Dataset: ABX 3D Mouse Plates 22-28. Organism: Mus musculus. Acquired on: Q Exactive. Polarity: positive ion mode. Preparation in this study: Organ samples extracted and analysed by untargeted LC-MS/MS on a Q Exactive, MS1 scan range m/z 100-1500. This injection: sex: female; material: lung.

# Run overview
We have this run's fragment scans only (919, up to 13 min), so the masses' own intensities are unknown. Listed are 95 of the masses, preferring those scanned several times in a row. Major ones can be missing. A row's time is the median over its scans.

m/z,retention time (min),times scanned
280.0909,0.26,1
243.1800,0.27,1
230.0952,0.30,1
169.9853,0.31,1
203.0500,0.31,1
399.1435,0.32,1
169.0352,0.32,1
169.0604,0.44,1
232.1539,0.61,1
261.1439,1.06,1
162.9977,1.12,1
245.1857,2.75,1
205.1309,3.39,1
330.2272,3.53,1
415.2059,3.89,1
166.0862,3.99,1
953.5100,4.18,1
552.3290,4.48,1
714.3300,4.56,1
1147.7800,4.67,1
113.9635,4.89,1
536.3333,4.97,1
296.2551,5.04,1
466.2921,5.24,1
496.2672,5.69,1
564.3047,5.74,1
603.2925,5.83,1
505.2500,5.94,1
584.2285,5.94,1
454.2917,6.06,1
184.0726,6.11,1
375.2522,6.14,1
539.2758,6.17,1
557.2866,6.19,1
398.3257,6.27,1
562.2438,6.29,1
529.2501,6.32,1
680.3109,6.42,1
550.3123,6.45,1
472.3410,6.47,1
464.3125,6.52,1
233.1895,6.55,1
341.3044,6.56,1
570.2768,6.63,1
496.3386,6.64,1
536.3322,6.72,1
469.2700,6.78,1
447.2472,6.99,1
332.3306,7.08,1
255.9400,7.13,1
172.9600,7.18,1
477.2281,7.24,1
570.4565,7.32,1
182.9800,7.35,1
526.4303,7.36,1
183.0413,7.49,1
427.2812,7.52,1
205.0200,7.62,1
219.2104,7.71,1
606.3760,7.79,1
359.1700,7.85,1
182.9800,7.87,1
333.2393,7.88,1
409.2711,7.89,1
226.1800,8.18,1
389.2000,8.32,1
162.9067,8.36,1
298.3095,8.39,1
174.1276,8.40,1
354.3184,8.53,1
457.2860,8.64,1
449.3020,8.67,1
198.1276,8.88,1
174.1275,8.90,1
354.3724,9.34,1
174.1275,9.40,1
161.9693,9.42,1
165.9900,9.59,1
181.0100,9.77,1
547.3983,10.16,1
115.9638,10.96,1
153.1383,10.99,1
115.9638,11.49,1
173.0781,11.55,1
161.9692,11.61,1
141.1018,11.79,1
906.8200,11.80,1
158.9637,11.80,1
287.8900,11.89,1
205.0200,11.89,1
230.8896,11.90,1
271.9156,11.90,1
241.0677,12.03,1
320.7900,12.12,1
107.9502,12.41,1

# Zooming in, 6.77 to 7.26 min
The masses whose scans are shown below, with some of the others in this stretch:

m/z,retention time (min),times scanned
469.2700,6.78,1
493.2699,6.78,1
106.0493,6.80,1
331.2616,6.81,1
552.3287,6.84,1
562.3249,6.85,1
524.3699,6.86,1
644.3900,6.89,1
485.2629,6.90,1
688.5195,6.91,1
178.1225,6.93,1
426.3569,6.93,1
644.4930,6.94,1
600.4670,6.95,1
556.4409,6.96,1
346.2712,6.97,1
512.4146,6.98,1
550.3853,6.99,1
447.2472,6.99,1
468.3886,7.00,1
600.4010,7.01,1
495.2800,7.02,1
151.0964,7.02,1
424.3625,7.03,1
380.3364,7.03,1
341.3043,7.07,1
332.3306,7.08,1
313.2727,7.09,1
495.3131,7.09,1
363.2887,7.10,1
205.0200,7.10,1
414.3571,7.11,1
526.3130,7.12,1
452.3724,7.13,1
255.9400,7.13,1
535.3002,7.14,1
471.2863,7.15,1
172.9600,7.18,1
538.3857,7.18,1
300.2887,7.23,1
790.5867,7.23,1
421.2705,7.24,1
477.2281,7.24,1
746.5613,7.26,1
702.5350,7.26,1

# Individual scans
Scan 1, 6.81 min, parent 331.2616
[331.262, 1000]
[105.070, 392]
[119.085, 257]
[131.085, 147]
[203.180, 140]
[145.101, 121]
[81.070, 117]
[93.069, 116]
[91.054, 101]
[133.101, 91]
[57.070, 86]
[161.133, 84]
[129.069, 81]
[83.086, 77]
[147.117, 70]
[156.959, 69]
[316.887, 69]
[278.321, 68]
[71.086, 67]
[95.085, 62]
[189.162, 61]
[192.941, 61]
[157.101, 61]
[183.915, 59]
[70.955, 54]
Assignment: Composition C22H35O2+; not identified further. Estimated probability 1.00.
Peak assignments:
  57.070: C4H9+
  71.086: C5H11+
  81.070: C6H9+
  83.086: C6H11+
  91.054: C7H7+
  93.069: C7H9+
  95.085: C7H11+
  105.070: C8H9+
  119.085: C9H11+
  129.069: C10H9+
  131.085: C10H11+
  133.101: C10H13+ (loss of C12H22O2)
  145.101: C11H13+ (loss of C11H22O2)
  147.117: C11H15+ (loss of C11H20O2)
  157.101: C12H13+ (loss of C10H22O2)
  161.133: C12H17+ (loss of C10H18O2)
  203.180: C15H23+ (loss of C7H12O2)
  331.262: precursor

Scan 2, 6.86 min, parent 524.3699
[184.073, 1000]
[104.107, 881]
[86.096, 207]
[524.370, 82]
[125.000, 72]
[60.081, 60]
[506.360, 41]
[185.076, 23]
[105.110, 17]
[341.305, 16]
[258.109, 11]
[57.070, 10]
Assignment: Lipid: LPC 18:0 (C26H54NO7P, [M+H]+).
Peak assignments:
  60.081: C3H10N+
  86.096: C5H12N+
  104.107: C5H14NO+
  125.000: C2H6O4P+
  184.073: C5H15NO4P+
  506.360: C26H53NO6P+ (loss of H2O)
  524.370: precursor

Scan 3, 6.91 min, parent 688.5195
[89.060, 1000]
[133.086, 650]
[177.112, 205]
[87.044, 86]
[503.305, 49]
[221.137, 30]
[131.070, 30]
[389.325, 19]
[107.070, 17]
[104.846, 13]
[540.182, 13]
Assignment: Level 3: related to the [M+NH4]+ ion of Polidocanol, CCCCCCCCCCCCOCCOCCOCCOCCOCCOCCOCCOCCOCCO, with +C4H8O2 (+88.0524 Da). Likely C34H70O12, observed as [M+NH4]+. Treat the relationship as a lead only.
Peak assignments:
  87.044: C4H7O2+
  89.060: C4H9O2+
  107.070: C4H11O3+
  131.070: C6H11O3+
  133.086: C6H13O3+
  177.112: C8H17O4+
  221.137: C10H21O5+
  503.305: C22H47O12+ (loss of C12H27N)

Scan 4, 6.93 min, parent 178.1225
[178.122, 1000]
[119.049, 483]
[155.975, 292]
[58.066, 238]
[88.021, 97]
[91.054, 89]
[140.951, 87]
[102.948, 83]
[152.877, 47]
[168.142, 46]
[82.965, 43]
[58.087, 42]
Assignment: Composition C11H16NO+; not identified further. Estimated probability 1.00.
Peak assignments:
  58.066: C3H8N+ (loss of C8H8O)
  91.054: C7H7+ (loss of C4H9NO)
  119.049: C8H7O+ (loss of C3H9N)
  178.122: precursor
Candidates for C11H16NO [M]+, with the chance of each:
  23% trimethyl(phenacyl)azanium, C[N+](C)(C)CC(=O)c1ccccc1
  18% (3-formylphenyl)methyl-trimethylazanium, C[N+](C)(C)Cc1cccc(C=O)c1
  17% (2-formylphenyl)methyl-trimethylazanium, C[N+](C)(C)Cc1ccccc1C=O
  4% (4-formylphenyl)methyl-trimethylazanium, C[N+](C)(C)Cc1ccc(C=O)cc1
  38% other

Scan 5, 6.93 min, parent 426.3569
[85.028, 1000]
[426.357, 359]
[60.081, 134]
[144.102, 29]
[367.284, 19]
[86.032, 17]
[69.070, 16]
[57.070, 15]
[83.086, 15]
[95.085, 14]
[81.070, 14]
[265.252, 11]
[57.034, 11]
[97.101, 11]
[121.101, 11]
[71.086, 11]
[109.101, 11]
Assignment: Composition C25H48NO4+; not identified further. Estimated probability 1.00. Likely class: Fatty Acyls.
Peak assignments:
  60.081: C3H10N+
  85.028: C4H5O2+
  426.357: precursor

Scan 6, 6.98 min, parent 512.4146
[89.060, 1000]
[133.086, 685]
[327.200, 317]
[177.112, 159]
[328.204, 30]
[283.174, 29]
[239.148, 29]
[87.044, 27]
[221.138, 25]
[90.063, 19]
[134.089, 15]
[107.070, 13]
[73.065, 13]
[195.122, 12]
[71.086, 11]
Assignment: C26H58NO8+; most likely C26H54O8 as [M+NH4]+. No structure assigned. Estimated probability 0.96. Likely class: Organooxygen compounds.
Peak assignments:
  89.060: C4H9O2+
  133.086: C6H13O3+
  177.112: C8H17O4+
  327.200: C14H31O8+ (loss of C12H27N)

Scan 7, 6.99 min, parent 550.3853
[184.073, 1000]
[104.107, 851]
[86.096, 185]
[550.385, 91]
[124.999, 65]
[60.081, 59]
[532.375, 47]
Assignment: Lipid: LPC 20:1 (C28H56NO7P, [M+H]+).
Peak assignments:
  60.081: C3H10N+
  86.096: C5H12N+
  104.107: C5H14NO+
  124.999: C2H6O4P+
  184.073: C5H15NO4P+
  532.375: C28H55NO6P+ (loss of H2O)
  550.385: precursor

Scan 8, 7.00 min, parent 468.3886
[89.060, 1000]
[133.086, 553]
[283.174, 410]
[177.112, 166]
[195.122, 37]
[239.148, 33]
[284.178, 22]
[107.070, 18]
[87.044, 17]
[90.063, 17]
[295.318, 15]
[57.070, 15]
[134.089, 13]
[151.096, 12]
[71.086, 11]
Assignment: C24H54NO7+; most likely C24H50O7 as [M+NH4]+. No structure assigned. Estimated probability 0.90. Likely class: Organooxygen compounds.
Peak assignments:
  283.174: C12H27O7+ (loss of C12H27N)
Candidates for C24H50O7 [M+NH4]+, with the chance of each:
  15% Hexaethylene glycol monododecyl ether, CCCCCCCCCCCCOCCOCCOCCOCCOCCOCCO
  5% CCCCCCCCCCC(C)OCCOCCOCCOCCOCCOCCO (in silico)
  4% CCCCCCCC(CCCC)OCCOCCOCCOCCOCCOCCO
  76% other

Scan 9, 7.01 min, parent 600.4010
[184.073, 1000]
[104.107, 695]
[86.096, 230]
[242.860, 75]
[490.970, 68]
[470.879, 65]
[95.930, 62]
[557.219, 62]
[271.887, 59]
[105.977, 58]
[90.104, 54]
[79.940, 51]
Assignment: Level 3: LPC 24:4 | C32H58NO7P | [M+H]+.
Peak assignments:
  86.096: C5H12N+
  104.107: C5H14NO+
  184.073: C5H15NO4P+

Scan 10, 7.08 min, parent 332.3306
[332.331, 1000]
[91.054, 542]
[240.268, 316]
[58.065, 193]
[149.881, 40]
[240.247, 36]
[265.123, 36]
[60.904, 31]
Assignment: Composition C23H42N+; not identified further. Estimated probability 1.00. Likely class: Benzene and substituted derivatives.
Peak assignments:
  58.065: C3H8N+
  91.054: C7H7+
  240.268: C16H34N+ (loss of C7H8)
  332.331: precursor

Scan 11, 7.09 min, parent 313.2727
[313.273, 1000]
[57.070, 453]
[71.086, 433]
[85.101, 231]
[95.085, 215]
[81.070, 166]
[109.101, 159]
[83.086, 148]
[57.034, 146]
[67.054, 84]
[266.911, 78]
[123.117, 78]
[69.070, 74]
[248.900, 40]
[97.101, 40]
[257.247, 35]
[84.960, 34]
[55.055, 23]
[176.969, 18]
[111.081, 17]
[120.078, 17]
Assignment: Composition C19H37O3+; not identified further. Estimated probability 1.00. Likely class: Glycerolipids. Possibly formed in the source.
Peak assignments:
  55.055: C4H7+
  57.034: C3H5O+
  57.070: C4H9+
  67.054: C5H7+
  69.070: C5H9+
  71.086: C5H11+
  81.070: C6H9+
  83.086: C6H11+
  85.101: C6H13+
  95.085: C7H11+
  97.101: C7H13+
  109.101: C8H13+
  123.117: C9H15+ (loss of C10H22O3)
  257.247: C16H33O2+ (loss of C3H4O)
  313.273: precursor

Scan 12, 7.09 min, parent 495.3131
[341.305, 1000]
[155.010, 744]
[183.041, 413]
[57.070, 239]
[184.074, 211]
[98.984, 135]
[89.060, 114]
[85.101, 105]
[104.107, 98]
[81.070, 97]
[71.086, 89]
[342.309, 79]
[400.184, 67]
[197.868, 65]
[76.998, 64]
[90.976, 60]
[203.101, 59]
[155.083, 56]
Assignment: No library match. No formula scored well. Low-mass fragments fit 104.107 C5H14NO+, 89.060 C4H9O2+, 85.101 C6H13+, 81.070 C6H9+, 71.086 C5H11+.

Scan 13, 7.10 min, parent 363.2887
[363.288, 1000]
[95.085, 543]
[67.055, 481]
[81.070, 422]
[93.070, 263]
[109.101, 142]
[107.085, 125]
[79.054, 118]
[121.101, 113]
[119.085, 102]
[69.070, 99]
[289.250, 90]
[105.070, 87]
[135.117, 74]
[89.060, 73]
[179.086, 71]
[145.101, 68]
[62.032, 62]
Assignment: Composition C23H39O3+; not identified further. Estimated probability 1.00.
Peak assignments:
  67.055: C5H7+
  69.070: C5H9+
  79.054: C6H7+
  81.070: C6H9+
  93.070: C7H9+
  95.085: C7H11+
  105.070: C8H9+
  107.085: C8H11+
  109.101: C8H13+
  119.085: C9H11+
  121.101: C9H13+
  135.117: C10H15+
  145.101: C11H13+
  363.288: precursor

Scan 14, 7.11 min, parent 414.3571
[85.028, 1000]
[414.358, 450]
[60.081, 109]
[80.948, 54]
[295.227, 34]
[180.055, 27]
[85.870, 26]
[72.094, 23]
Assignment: Composition C24H48NO4+; not identified further. Estimated probability 0.99. Likely class: Fatty Acyls.
Peak assignments:
  60.081: C3H10N+
  85.028: C4H5O2+
  414.358: precursor

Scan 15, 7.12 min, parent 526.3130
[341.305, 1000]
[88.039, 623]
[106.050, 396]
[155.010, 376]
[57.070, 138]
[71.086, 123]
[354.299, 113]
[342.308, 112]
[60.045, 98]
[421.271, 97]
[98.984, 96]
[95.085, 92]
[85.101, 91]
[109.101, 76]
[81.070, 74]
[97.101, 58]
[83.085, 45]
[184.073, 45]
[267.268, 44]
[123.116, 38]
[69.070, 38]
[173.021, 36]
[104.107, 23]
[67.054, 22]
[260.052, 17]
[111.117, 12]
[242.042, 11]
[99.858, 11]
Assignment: C24H48NO9P, [M+H]+: LPS 18:0 or an isomer (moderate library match). Compound class: lysophosphatidylserine.
Peak assignments:
  95.085: C7H11+
  97.101: C7H13+
  98.984: H4O4P+
  104.107: C5H14NO+
  106.050: C3H8NO3+
  109.101: C8H13+
  123.116: C9H15+
  155.010: C3H8O5P+
  173.021: C3H10O6P+
  184.073: C5H15NO4P+
  267.268: C18H35O+
  341.305: C21H41O3+ (loss of C3H8NO6P)
  354.299: C21H40NO3+ (loss of C3H9O6P)
  421.271: C21H42O6P+ (loss of C3H7NO3)

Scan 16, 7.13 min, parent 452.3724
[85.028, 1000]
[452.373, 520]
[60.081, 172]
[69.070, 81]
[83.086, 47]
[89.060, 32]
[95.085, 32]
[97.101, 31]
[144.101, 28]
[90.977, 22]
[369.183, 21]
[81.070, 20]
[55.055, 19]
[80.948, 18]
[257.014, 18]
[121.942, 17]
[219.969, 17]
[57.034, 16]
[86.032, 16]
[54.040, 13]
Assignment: Composition C27H50NO4+; not identified further. Estimated probability 1.00. Likely class: Fatty Acyls.
Peak assignments:
  60.081: C3H10N+
  69.070: C5H9+
  83.086: C6H11+
  85.028: C4H5O2+
  452.373: precursor

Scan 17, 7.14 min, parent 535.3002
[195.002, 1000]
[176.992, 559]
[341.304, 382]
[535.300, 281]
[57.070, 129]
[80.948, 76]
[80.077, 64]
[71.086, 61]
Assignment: Likely the lipid LPG 18:0 (C24H49O9P, [M+Na]+). Estimated probability 0.90.
Peak assignments:
  57.070: C4H9+
  71.086: C5H11+
  176.992: C3H7NaO5P+
  195.002: C3H9NaO6P+
  341.304: C21H41O3+ (loss of C3H8NaO6P)
  535.300: precursor

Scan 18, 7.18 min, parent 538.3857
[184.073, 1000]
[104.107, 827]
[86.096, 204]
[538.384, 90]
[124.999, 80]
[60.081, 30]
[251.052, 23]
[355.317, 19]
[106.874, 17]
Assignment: Fragments are those of a lysophosphatidylcholine. Mass fits LPC 19:0, C27H56NO7P, as [M+H]+.
Peak assignments:
  86.096: C5H12N+
  104.107: C5H14NO+
  124.999: C2H6O4P+
  184.073: C5H15NO4P+
  538.384: precursor

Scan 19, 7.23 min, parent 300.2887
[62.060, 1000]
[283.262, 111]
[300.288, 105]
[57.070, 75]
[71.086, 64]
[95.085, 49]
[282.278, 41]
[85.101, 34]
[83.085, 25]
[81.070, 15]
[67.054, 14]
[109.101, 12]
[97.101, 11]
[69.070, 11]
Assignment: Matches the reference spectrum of Palmitoylethanolamide. Formula C18H37NO2, ion [M+H]+, structure CCCCCCCCCCCCCCCC(=O)NCCO. Chain isomers are possible. Compound class: Organic acids and derivatives / Carboximidic acids and derivatives.
Peak assignments:
  57.070: C4H9+
  62.060: C2H8NO+
  67.054: C5H7+
  69.070: C5H9+
  71.086: C5H11+
  81.070: C6H9+
  83.085: C6H11+
  85.101: C6H13+
  95.085: C7H11+
  97.101: C7H13+
  109.101: C8H13+
  282.278: C18H36NO+ (loss of H2O)
  283.262: C18H35O2+ (loss of NH3)
  300.288: precursor

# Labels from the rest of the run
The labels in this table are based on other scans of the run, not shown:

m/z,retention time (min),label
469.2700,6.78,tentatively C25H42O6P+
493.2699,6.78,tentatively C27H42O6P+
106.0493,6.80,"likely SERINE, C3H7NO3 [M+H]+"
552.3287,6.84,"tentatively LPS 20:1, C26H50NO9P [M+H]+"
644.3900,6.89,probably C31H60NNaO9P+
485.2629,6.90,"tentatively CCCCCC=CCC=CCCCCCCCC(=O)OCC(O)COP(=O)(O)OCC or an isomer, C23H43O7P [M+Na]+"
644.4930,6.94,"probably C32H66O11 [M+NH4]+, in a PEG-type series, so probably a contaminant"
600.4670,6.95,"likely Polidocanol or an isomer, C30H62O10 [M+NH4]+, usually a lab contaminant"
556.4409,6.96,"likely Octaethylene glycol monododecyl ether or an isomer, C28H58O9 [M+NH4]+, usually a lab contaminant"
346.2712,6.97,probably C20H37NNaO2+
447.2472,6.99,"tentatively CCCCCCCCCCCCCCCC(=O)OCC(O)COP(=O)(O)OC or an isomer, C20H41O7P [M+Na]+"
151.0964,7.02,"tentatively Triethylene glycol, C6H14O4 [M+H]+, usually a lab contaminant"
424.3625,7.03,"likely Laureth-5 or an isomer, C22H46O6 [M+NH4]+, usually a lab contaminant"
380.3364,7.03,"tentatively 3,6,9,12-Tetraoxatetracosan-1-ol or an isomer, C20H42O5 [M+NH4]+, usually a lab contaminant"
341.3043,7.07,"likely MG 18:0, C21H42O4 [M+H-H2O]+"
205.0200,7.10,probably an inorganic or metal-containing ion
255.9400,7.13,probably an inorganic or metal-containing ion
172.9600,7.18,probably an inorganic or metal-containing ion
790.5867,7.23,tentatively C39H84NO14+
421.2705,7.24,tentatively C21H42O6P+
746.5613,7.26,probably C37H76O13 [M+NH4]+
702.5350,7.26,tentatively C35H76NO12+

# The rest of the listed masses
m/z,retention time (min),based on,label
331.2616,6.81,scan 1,C22H35O2+
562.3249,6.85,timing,probably [M+K]+ of the molecule that gives 524.3699 (LPC 18:0)
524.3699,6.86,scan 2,"LPC 18:0, C26H54NO7P [M+H]+"
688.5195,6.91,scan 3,"probably C34H70O12 [M+NH4]+, in a PEG-type series, so probably a contaminant"
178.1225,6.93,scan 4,C11H16NO+
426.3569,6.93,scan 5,C25H48NO4+
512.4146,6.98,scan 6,"probably C26H54O8 [M+NH4]+, in a PEG-type series, so probably a contaminant"
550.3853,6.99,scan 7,"LPC 20:1, C28H56NO7P [M+H]+"
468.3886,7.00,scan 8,"probably C24H50O7 [M+NH4]+, in a PEG-type series, so probably a contaminant"
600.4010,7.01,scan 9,"LPC 24:4, C32H58NO7P [M+H]+"
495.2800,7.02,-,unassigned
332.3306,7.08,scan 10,C23H42N+
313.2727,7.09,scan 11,C19H37O3+
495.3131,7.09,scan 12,unassigned
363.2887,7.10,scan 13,C23H39O3+
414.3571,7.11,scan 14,C24H48NO4+
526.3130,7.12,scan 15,"tentatively LPS 18:0 or an isomer, C24H48NO9P [M+H]+"
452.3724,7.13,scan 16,C27H50NO4+
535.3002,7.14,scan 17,"likely LPG 18:0, C24H49O9P [M+Na]+"
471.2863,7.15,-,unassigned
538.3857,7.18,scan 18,"LPC 19:0, C27H56NO7P [M+H]+"
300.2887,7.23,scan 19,"putatively Palmitoylethanolamide or an isomer, C18H37NO2 [M+H]+"
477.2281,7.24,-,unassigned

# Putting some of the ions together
- At 6.86 min, 2 masses probably come from one molecule, LPC 18:0 (C26H54NO7P): 524.3699 [M+H]+ and 562.3249 [M+K]+.